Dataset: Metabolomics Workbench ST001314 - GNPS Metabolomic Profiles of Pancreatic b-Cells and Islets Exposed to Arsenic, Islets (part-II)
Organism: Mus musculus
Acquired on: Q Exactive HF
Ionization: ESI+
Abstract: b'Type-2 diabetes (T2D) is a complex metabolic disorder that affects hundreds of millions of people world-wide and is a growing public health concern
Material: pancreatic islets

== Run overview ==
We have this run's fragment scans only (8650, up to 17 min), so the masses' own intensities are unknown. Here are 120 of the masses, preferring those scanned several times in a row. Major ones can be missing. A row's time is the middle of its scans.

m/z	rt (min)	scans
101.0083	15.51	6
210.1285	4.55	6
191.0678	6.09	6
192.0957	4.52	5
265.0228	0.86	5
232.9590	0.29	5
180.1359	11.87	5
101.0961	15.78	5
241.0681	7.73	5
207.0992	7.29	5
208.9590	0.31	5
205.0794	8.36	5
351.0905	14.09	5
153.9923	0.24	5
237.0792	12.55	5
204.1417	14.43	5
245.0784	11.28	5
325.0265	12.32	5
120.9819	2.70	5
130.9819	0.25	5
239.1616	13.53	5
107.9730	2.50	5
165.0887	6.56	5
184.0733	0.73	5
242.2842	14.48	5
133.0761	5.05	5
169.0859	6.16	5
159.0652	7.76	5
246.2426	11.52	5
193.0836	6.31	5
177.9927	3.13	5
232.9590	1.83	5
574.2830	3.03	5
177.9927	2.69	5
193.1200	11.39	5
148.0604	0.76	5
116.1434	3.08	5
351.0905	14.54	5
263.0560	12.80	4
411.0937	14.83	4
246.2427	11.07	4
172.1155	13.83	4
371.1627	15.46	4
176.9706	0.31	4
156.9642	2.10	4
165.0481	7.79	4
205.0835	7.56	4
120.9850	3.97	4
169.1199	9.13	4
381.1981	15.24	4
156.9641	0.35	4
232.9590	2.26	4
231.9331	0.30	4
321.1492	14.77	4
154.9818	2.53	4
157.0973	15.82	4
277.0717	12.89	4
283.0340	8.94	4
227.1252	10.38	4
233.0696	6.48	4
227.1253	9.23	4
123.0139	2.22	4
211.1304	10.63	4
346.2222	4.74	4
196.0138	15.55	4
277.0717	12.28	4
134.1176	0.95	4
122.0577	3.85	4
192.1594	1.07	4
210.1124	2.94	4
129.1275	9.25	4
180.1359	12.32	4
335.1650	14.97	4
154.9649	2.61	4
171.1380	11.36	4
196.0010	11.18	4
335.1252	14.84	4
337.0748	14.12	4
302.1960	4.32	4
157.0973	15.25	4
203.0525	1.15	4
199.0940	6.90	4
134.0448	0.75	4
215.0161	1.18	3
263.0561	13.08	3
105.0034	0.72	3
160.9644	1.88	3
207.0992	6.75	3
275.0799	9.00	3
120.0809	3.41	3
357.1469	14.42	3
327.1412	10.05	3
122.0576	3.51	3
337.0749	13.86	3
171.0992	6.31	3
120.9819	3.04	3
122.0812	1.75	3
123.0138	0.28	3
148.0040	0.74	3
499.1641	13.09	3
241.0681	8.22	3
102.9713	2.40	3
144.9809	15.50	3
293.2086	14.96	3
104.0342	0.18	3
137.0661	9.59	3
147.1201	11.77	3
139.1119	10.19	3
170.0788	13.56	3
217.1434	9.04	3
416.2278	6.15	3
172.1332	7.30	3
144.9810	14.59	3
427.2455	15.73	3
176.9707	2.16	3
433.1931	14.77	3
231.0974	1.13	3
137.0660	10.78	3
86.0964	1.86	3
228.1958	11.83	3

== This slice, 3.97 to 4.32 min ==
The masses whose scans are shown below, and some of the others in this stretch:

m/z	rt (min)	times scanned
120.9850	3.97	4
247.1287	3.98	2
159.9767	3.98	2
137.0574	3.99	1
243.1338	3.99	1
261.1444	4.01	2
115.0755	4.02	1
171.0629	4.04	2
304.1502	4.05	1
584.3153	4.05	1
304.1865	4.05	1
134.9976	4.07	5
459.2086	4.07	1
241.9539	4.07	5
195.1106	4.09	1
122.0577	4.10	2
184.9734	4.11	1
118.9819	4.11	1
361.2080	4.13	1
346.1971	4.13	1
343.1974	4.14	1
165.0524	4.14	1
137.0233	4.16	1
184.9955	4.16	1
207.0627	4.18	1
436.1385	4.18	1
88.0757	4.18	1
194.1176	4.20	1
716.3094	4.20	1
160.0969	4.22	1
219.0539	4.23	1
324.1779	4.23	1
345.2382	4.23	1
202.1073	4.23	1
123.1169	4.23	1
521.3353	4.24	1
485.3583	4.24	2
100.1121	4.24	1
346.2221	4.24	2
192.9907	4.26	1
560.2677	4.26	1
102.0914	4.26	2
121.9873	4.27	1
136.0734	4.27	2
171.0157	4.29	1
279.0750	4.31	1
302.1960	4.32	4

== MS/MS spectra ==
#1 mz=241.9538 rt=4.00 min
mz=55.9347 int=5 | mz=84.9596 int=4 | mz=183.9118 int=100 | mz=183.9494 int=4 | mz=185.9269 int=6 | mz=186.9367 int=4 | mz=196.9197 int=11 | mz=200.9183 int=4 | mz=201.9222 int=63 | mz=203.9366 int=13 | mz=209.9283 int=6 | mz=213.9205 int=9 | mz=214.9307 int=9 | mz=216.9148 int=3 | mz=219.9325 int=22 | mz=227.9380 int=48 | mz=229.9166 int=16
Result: Likely inorganic or metal-containing ion. Estimated probability 0.80.

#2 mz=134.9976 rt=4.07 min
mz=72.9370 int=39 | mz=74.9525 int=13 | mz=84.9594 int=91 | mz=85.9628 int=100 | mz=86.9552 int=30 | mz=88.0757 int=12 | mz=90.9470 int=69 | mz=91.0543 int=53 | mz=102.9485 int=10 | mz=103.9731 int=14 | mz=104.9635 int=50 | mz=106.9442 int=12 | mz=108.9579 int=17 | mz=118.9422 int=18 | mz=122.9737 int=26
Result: Likely inorganic or metal-containing ion. Estimated probability 0.80.

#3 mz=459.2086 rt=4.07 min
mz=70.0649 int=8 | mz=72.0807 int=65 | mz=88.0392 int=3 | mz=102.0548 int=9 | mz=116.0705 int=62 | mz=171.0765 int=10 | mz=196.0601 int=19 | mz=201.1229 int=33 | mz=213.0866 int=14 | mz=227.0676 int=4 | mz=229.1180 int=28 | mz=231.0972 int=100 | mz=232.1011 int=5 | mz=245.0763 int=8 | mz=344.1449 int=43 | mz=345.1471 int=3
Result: C19H31N4O9+; most likely C19H30N4O9 as [M+H]+. No structure assigned. Estimated probability 1.00.
Peak assignments:
- 70.0649 = C4H8N+
- 72.0807 = C4H10N+
- 102.0548 = C4H8NO2+
- 116.0705 = C5H10NO2+
- 171.0765 = C7H11N2O3+
- 196.0601 = C9H10NO4+
- 201.1229 = C9H17N2O3+
- 213.0866 = C9H13N2O4+
- 229.1180 = C10H17N2O4+
- 231.0972 = C9H15N2O5+
- 245.0763 = C9H13N2O6+
- 344.1449 = C14H22N3O7+ loss of C5H9NO2
Candidates for C19H30N4O9 [M+H]+, with the chance of each:
- 22% CC(C)C(N)C(=O)NC(CCC(=O)O)C(=O)NC(CC(=O)O)C(=O)N1CCCC1C(=O)O (in silico)
- 78% something else

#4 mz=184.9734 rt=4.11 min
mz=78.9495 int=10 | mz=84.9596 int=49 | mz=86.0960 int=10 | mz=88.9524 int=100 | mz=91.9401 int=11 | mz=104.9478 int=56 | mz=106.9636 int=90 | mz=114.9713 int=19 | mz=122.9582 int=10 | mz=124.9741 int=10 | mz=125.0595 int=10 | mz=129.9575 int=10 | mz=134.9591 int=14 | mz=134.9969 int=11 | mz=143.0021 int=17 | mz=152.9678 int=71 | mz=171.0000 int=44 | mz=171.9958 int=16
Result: Likely inorganic or metal-containing ion. Estimated probability 0.80.

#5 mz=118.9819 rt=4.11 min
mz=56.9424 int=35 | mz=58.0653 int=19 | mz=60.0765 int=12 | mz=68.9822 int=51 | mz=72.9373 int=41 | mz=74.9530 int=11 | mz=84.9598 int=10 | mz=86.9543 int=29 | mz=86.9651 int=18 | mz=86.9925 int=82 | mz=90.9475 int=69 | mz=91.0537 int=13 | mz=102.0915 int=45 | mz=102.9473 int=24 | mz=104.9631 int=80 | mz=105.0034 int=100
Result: Likely inorganic or metal-containing ion. This scan alone may not settle the call. Estimated probability 0.78.

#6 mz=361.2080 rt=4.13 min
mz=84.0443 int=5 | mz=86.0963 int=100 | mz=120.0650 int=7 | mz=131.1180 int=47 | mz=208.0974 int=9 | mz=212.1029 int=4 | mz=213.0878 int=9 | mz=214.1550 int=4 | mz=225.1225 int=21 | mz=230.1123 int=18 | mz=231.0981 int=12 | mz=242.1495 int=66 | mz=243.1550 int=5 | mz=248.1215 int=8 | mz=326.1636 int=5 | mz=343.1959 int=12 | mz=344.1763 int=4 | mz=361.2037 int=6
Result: C15H29N4O6+; most likely C15H28N4O6 as [M+H]+. No structure assigned. Estimated probability 0.99.
Peak assignments:
- 84.0443 = C4H6NO+
- 86.0963 = C5H12N+
- 120.0650 = C4H10NO3+
- 131.1180 = C6H15N2O+
- 213.0878 = C9H13N2O4+ loss of C6H16N2O2
- 225.1225 = C11H17N2O3+ loss of C4H12N2O3
- 231.0981 = C9H15N2O5+ loss of C6H14N2O
- 242.1495 = C11H20N3O3+ loss of C4H9NO3
- 361.2037 = C15H29N4O6+ precursor
Candidates for C15H28N4O6 [M+H]+, with the chance of each:
- 24% Ile-Gln-Thr, CCC(C)C(N)C(=O)NC(CCC(N)=O)C(=O)NC(C(=O)O)C(C)O
- 7% Leu-Gln-Thr, CC(C)CC(N)C(=O)NC(CCC(N)=O)C(=O)NC(C(=O)O)C(C)O
- 69% something else

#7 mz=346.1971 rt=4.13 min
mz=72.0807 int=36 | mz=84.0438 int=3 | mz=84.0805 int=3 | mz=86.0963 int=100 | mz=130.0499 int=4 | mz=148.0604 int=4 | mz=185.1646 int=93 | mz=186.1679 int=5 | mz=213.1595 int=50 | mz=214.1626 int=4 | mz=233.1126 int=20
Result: C15H28N3O6+; most likely C15H27N3O6 as [M+H]+. No structure assigned. Estimated probability 0.97. Likely class: Polypeptides.
Peak assignments:
- 72.0807 = C4H10N+
- 86.0963 = C5H12N+
- 130.0499 = C5H8NO3+
- 148.0604 = C5H10NO4+ loss of C10H18N2O2
- 185.1646 = C10H21N2O+ loss of C5H7NO5
- 213.1595 = C11H21N2O2+ loss of C4H7NO4
- 233.1126 = C9H17N2O5+ loss of C6H11NO

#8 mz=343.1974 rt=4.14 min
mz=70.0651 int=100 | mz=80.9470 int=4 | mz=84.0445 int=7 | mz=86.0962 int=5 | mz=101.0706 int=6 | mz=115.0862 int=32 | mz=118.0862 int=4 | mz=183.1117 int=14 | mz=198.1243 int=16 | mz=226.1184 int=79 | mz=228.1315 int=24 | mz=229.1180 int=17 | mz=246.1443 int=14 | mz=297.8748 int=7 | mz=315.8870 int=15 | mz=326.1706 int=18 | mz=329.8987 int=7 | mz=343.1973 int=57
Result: [M+H]+ of C15H26N4O5; probably Pro-Gln-Val, CC(C)C(NC(=O)C(CCC(N)=O)NC(=O)C1CCCN1)C(=O)O or a near isomer. Estimated probability 0.72. Likely class: Carboxylic acids and derivatives.
Peak assignments:
- 70.0651 = C4H8N+
- 84.0445 = C4H6NO+
- 86.0962 = C5H12N+
- 101.0706 = C4H9N2O+
- 115.0862 = C5H11N2O+
- 118.0862 = C5H12NO2+
- 183.1117 = C9H15N2O2+ loss of C6H12N2O3
- 198.1243 = C9H16N3O2+ loss of C6H11NO3
- 226.1184 = C10H16N3O3+ loss of C5H11NO2
- 229.1180 = C10H17N2O4+ loss of C5H10N2O
- 246.1443 = C10H20N3O4+ loss of C5H7NO
- 326.1706 = C15H24N3O5+ loss of NH3
- 343.1973 = C15H27N4O5+ precursor

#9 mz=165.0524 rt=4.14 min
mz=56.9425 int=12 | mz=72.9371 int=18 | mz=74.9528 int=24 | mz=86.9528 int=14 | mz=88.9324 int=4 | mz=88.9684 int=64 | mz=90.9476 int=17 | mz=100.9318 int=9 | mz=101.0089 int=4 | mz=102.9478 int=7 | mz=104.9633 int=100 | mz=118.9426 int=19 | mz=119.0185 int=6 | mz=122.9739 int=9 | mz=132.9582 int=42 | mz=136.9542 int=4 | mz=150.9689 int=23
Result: Likely inorganic or metal-containing ion. Estimated probability 0.80.

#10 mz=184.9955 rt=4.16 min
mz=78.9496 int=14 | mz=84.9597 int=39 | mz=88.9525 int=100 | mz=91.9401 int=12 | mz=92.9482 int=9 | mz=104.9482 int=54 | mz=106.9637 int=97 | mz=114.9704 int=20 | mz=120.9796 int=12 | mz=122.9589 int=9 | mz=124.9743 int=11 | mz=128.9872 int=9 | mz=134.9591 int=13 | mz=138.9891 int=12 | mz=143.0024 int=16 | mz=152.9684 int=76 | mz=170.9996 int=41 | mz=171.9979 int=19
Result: Likely inorganic or metal-containing ion. Estimated probability 0.80.

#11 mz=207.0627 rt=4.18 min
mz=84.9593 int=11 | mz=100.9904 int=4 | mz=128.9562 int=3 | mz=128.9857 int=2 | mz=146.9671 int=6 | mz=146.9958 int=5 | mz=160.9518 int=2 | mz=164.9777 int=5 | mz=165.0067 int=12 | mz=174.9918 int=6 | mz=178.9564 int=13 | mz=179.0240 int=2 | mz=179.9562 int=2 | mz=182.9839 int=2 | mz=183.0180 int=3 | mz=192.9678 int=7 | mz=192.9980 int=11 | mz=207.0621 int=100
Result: Ion formula probably C9H12NaO4+. This ion alone may not settle the call.

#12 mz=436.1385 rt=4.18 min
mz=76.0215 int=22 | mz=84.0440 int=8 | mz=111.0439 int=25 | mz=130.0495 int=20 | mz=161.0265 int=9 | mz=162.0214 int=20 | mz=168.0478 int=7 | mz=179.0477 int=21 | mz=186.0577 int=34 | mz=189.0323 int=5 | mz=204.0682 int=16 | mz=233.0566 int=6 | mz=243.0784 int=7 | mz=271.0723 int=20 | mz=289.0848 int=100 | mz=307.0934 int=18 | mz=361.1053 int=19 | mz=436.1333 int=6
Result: C16H26N3O9S+; most likely C16H25N3O9S as [M+H]+. No structure assigned. Estimated probability 0.97. Likely class: Carboxylic acids and derivatives.
Peak assignments:
- 76.0215 = C2H6NS+
- 84.0440 = C4H6NO+
- 111.0439 = C6H7O2+
- 130.0495 = C5H8NO3+
- 161.0265 = C6H9O3S+
- 162.0214 = C5H8NO3S+
- 168.0478 = C8H10NOS+
- 179.0477 = C5H11N2O3S+
- 186.0577 = C8H12NO2S+
- 204.0682 = C8H14NO3S+
- 289.0848 = C11H17N2O5S+ loss of C5H9NO4
- 361.1053 = C14H21N2O7S+ loss of C2H5NO2
- 436.1333 = C16H26N3O9S+ precursor

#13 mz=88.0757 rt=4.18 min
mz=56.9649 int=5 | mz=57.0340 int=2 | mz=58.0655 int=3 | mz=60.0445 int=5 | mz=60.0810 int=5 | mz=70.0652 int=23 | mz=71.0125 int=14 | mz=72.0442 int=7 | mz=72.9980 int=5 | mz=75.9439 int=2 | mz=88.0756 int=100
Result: C4H10NO+; most likely C4H9NO as [M+H]+. No structure assigned. Estimated probability 0.99.
Peak assignments:
- 57.0340 = C3H5O+ loss of CH5N
- 58.0655 = C3H8N+ loss of CH2O
- 60.0445 = C2H6NO+ loss of C2H4
- 60.0810 = C3H10N+ loss of CO
- 70.0652 = C4H8N+ loss of H2O
- 72.0442 = C3H6NO+ loss of CH4
- 88.0756 = C4H10NO+ precursor
Candidates for C4H9NO [M+H]+, with the chance of each:
- 31% Dimethylacetamide, CC(=O)N(C)C
- 6% Isobutyramide, CC(C)C(N)=O
- 63% something else

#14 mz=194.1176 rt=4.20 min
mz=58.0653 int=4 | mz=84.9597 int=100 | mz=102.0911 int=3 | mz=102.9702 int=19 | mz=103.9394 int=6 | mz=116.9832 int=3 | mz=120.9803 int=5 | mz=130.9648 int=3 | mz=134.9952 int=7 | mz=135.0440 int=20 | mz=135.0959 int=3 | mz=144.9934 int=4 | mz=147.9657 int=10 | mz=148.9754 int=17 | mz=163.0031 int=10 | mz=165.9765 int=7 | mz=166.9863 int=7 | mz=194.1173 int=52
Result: Ion formula probably C11H16NO2+. This spectrum alone may not be enough to confirm it. Some main peaks are unassigned, so the spectrum may be mixed.

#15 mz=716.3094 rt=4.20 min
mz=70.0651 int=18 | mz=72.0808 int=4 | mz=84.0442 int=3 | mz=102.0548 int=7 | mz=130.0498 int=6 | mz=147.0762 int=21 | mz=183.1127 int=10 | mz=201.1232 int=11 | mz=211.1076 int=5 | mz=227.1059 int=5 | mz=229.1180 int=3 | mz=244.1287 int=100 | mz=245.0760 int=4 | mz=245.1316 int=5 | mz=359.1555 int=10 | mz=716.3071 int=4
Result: Ion formula C29H46N7O14+; adduct and structure open. Estimated probability 0.99. Likely class: Polypeptides.
Peak assignments:
- 70.0651 = C4H8N+
- 102.0548 = C4H8NO2+
- 130.0498 = C5H8NO3+
- 147.0762 = C5H11N2O3+
- 183.1127 = C9H15N2O2+
- 201.1232 = C9H17N2O3+
- 211.1076 = C10H15N2O3+
- 227.1059 = C15H15O2+
- 244.1287 = C10H18N3O4+
- 716.3071 = C29H46N7O14+ precursor

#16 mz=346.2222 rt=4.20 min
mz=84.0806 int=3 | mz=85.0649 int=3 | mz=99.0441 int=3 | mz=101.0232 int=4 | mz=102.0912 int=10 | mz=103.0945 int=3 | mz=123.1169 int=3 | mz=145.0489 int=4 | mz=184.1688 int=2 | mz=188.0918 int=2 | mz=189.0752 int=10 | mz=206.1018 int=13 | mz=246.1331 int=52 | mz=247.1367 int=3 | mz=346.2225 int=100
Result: C17H32NO6+; most likely C17H31NO6 as [M+H]+. No structure assigned. Estimated probability 0.98.
Peak assignments:
- 84.0806 = C5H10N+
- 85.0649 = C5H9O+
- 99.0441 = C5H7O2+
- 101.0232 = C4H5O3+
- 102.0912 = C5H12NO+
- 123.1169 = C9H15+
- 145.0489 = C6H9O4+
- 189.0752 = C8H13O5+ loss of C9H19NO
- 206.1018 = C8H16NO5+ loss of C9H16O
- 246.1331 = C11H20NO5+ loss of C6H12O
- 346.2225 = C17H32NO6+ precursor
Candidates for C17H31NO6 [M+H]+, with the chance of each:
- 16% CC1(C)CC(O)CC(C)(C)N1CCOC(=O)CCC(=O)OCCO (in silico)
- 5% COC(=O)CC(OCCN1C(C)(C)CC(O)CC1(C)C)C(=O)OC
- 79% something else

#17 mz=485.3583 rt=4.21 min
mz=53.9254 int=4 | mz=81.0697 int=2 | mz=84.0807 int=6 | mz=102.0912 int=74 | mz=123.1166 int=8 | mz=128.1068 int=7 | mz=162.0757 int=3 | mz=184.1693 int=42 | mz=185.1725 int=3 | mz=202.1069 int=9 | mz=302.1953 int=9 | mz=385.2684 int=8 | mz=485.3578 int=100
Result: C26H49N2O6+; most likely C26H48N2O6 as [M+H]+. No structure assigned. Estimated probability 0.97. Likely class: Piperidines.
Peak assignments:
- 84.0807 = C5H10N+
- 102.0912 = C5H12NO+
- 123.1166 = C9H15+
- 128.1068 = C7H14NO+
- 184.1693 = C11H22NO+
- 202.1069 = C9H16NO4+
- 302.1953 = C15H28NO5+ loss of C11H21NO
- 385.2684 = C20H37N2O5+ loss of C6H12O
- 485.3578 = C26H49N2O6+ precursor
Candidates for C26H48N2O6 [M+H]+, with the chance of each:
- 49% CC1(C)CC(OC(=O)CCC(=O)OC2CC(C)(C)N(CCO)C(C)(C)C2)CC(C)(C)N1CCO
- 5% CCON1C(C)(C)CC(OC(=O)CCC(=O)OC2CC(C)(C)N(OCC)C(C)(C)C2)CC1(C)C
- 46% something else

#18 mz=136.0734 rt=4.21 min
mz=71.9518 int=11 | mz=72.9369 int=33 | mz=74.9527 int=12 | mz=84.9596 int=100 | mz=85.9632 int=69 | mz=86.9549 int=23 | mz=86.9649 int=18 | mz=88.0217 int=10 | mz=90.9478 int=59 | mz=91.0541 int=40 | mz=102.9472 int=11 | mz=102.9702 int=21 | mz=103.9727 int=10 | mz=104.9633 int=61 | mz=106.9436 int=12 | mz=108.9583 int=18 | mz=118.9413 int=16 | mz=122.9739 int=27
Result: Likely inorganic or metal-containing ion. Estimated probability 0.80.

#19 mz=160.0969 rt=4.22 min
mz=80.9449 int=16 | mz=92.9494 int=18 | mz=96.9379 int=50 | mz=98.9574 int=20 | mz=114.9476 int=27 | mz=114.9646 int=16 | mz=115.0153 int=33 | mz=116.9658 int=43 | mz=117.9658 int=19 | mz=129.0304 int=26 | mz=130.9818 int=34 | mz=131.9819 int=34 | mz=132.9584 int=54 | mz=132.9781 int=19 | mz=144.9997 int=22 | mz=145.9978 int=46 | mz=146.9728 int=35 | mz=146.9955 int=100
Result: Ion formula C7H14NO3+; adduct and structure open. This scan alone may not settle the call. Some main peaks are unassigned, so the spectrum may be mixed.

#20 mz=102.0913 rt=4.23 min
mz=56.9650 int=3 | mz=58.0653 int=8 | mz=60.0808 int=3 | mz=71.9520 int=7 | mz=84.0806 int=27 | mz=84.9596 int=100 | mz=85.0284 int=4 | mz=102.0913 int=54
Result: Ion formula probably C5H12NO+. Some main peaks are unassigned, so the spectrum may be mixed.

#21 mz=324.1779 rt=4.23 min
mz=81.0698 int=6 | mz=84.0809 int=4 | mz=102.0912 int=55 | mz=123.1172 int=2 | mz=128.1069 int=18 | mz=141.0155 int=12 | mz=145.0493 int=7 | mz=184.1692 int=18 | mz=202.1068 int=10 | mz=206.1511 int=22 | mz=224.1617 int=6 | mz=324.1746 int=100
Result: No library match. Ranked ion formulas (unconfirmed): C15H27NNaO5+ 0.10.

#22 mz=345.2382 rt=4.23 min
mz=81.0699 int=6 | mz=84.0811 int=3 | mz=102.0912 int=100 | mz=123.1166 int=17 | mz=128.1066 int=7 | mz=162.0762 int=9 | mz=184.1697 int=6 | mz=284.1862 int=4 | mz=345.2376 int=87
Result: C17H33N2O5+; most likely C17H32N2O5 as [M+H]+. No structure assigned. Estimated probability 0.78.
Peak assignments:
- 81.0699 = C6H9+
- 102.0912 = C5H12NO+
- 123.1166 = C9H15+
- 128.1066 = C7H14NO+
- 162.0762 = C6H12NO4+ loss of C11H21NO
- 184.1697 = C11H22NO+ loss of C6H11NO4
- 345.2376 = C17H33N2O5+ precursor
Candidates for C17H32N2O5 [M+H]+, with the chance of each:
- 15% CC1(C)CC(OC(=O)CCC(=O)OCCN)CC(C)(C)N1CCO (in silico)
- 85% something else

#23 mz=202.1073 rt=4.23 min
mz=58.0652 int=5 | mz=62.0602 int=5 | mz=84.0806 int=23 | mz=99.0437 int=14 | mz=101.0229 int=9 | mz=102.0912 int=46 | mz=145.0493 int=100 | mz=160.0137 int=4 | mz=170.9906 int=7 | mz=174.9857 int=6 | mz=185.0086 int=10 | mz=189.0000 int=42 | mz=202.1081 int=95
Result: Ion formula probably C9H16NO4+. May be an in-source fragment. Estimated probability 0.87.
Peak assignments:
- 58.0652 = C3H8N+ loss of C6H8O4
- 62.0602 = C2H8NO+ loss of C7H8O3
- 84.0806 = C5H10N+ loss of C4H6O4
- 99.0437 = C5H7O2+ loss of C4H9NO2
- 101.0229 = C4H5O3+ loss of C5H11NO
- 102.0912 = C5H12NO+ loss of C4H4O3
- 145.0493 = C6H9O4+ loss of C3H7N
- 202.1081 = C9H16NO4+ precursor

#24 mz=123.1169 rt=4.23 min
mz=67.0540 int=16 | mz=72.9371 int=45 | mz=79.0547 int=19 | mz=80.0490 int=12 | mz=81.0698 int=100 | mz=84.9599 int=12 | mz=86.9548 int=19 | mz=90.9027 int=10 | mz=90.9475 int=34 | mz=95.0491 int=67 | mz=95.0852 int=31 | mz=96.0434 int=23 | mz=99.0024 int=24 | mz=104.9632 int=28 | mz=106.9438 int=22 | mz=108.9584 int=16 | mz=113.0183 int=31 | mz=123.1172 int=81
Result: Ion formula probably C9H15+. May be an in-source fragment.

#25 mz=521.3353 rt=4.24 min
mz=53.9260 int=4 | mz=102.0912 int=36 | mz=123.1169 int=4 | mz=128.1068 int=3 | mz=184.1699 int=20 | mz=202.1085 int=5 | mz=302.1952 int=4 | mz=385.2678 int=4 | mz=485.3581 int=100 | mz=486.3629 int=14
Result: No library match. Formula: undetermined. Mass differences fit HCl to 485.3581.

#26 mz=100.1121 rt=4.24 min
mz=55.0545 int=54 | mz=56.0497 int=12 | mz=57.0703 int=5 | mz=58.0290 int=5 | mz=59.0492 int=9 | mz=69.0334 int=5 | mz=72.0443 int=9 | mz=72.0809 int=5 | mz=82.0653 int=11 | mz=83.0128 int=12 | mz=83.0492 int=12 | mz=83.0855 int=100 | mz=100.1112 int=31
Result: [M+H]+ of C6H13N; best candidate, uncertain: Cyclohexylamine, NC1CCCCC1. Estimated probability 0.62. Likely class: Organonitrogen compounds.
Peak assignments:
- 55.0545 = C4H7+ loss of C2H7N
- 56.0497 = C3H6N+ loss of C3H8
- 57.0703 = C4H9+ loss of C2H5N
- 72.0809 = C4H10N+ loss of C2H4
- 83.0855 = C6H11+ loss of NH3
- 100.1112 = C6H14N+ precursor
Candidates for C6H13N [M+H]+, with the chance of each:
- 62% Cyclohexylamine, NC1CCCCC1
- 38% something else

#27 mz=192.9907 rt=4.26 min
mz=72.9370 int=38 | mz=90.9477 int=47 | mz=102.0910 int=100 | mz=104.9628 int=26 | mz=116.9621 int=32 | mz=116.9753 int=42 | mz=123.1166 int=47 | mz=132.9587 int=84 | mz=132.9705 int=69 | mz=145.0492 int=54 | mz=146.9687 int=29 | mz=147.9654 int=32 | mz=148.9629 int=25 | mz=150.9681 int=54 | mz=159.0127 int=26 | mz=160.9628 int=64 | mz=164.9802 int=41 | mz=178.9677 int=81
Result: Likely inorganic or metal-containing ion. Estimated probability 0.80.

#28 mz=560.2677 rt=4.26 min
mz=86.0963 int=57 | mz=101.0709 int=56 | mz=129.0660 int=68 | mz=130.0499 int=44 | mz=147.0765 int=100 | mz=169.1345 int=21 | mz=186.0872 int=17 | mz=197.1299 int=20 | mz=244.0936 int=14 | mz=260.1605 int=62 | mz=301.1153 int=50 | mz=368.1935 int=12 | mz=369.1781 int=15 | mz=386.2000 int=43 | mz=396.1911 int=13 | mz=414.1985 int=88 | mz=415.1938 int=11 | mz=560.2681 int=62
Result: C22H38N7O10+; most likely C22H37N7O10 as [M+H]+. No structure assigned. Estimated probability 0.97.
Peak assignments:
- 86.0963 = C5H12N+
- 101.0709 = C4H9N2O+
- 129.0660 = C5H9N2O2+
- 130.0499 = C5H8NO3+
- 147.0765 = C5H11N2O3+
- 186.0872 = C7H12N3O3+
- 244.0936 = C10H10N7O+
- 260.1605 = C11H22N3O4+
- 301.1153 = C13H19NO7+•
- 386.2000 = C11H28N7O8+ loss of C11H10O2
- 396.1911 = C20H24N6O3+•
- 414.1985 = C17H28N5O7+ loss of C5H10N2O3
- 415.1938 = C16H27N6O7+ loss of C6H11NO3
- 560.2681 = C22H38N7O10+ precursor

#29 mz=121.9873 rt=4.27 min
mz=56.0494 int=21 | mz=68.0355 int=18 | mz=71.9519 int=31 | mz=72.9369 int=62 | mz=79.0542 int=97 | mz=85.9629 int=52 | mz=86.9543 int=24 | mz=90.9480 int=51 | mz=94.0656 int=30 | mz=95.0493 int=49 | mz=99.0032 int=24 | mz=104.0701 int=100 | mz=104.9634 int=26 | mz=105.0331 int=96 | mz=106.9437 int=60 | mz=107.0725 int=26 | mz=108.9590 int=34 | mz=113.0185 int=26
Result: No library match. Formula: undetermined.

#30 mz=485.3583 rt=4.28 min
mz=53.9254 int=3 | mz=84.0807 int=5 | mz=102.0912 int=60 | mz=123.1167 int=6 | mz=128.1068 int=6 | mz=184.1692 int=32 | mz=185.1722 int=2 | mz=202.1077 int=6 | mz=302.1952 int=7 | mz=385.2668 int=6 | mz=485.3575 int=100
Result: C26H49N2O6+; most likely C26H48N2O6 as [M+H]+. No structure assigned. Estimated probability 0.97. Likely class: Piperidines.
Peak assignments:
- 84.0807 = C5H10N+
- 102.0912 = C5H12NO+
- 123.1167 = C9H15+
- 128.1068 = C7H14NO+
- 184.1692 = C11H22NO+
- 202.1077 = C9H16NO4+
- 302.1952 = C15H28NO5+ loss of C11H21NO
- 485.3575 = C26H49N2O6+ precursor
Candidates for C26H48N2O6 [M+H]+, with the chance of each:
- 49% CC1(C)CC(OC(=O)CCC(=O)OC2CC(C)(C)N(CCO)C(C)(C)C2)CC(C)(C)N1CCO
- 5% CCON1C(C)(C)CC(OC(=O)CCC(=O)OC2CC(C)(C)N(OCC)C(C)(C)C2)CC1(C)C
- 46% something else

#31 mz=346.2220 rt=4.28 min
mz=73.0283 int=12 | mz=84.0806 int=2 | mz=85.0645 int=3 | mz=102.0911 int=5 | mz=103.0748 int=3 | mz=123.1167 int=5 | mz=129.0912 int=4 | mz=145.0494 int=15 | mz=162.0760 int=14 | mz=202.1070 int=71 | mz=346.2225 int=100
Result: Ion formula probably C17H32NO6+. Estimated probability 0.58.
Peak assignments:
- 73.0283 = C3H5O2+
- 85.0645 = C5H9O+
- 102.0911 = C5H12NO+
- 123.1167 = C9H15+
- 129.0912 = C7H13O2+
- 145.0494 = C6H9O4+
- 162.0760 = C6H12NO4+ loss of C11H20O2
- 202.1070 = C9H16NO4+ loss of C8H16O2
- 346.2225 = C17H32NO6+ precursor

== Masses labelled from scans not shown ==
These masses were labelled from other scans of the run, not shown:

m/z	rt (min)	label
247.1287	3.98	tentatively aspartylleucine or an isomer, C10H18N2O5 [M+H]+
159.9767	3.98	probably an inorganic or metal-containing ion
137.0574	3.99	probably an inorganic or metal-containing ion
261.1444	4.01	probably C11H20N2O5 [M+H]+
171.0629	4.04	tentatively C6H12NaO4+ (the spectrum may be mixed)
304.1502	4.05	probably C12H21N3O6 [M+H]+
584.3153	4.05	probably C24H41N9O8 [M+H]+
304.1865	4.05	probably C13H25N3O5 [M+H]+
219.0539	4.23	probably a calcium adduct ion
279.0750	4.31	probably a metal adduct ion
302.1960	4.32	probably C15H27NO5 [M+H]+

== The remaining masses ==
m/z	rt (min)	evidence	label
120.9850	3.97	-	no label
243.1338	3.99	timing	probably [M+H-H2O]+ of the molecule that gives 261.1444 (C11H20N2O5)
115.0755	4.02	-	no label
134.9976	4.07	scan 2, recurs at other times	probably an inorganic or metal-containing ion (perhaps background, or a peak's tail)
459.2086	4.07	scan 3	probably C19H30N4O9 [M+H]+
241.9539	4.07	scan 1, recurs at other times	probably an inorganic or metal-containing ion (perhaps background, or a peak's tail)
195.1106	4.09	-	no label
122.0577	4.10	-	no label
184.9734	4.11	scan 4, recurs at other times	probably an inorganic or metal-containing ion (perhaps background, or a peak's tail)
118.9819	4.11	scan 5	probably an inorganic or metal-containing ion
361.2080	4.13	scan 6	probably C15H28N4O6 [M+H]+
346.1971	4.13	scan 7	probably C15H27N3O6 [M+H]+
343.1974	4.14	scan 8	likely Pro-Gln-Val or an isomer, C15H26N4O5 [M+H]+
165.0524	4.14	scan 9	probably an inorganic or metal-containing ion
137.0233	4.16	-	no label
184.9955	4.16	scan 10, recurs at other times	probably an inorganic or metal-containing ion (perhaps background, or a peak's tail)
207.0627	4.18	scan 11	tentatively C9H12NaO4+
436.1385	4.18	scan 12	probably C16H25N3O9S [M+H]+
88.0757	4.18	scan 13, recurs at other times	probably C4H9NO [M+H]+ (perhaps background, or a peak's tail)
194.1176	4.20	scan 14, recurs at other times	tentatively C11H16NO2+ (the spectrum may be mixed) (perhaps background, or a peak's tail)
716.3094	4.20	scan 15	C29H46N7O14+
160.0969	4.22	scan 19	probably C7H14NO3+ (the spectrum may be mixed)
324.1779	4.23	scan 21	no label
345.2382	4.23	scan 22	probably C17H32N2O5 [M+H]+
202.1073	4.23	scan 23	tentatively C9H16NO4+
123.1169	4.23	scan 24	tentatively C9H15+
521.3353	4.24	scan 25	no label
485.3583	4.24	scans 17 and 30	probably C26H48N2O6 [M+H]+
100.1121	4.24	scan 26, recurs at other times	tentatively Cyclohexylamine, C6H13N [M+H]+, usually a lab contaminant (perhaps background, or a peak's tail)
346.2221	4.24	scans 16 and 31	probably C17H31NO6 [M+H]+
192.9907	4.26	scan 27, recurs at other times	probably an inorganic or metal-containing ion (perhaps background, or a peak's tail)
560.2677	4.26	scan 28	probably C22H37N7O10 [M+H]+
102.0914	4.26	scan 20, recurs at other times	tentatively C5H12NO+ (the spectrum may be mixed) (perhaps background, or a peak's tail)
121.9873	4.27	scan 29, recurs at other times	no label (perhaps background, or a peak's tail)
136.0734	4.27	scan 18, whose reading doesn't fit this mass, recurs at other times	no label (perhaps background, or a peak's tail)
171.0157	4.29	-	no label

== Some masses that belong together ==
- At 4.01 min, 2 masses probably come from one molecule, C11H20N2O5: 261.1444 [M+H]+ and 243.1338 [M+H-H2O]+.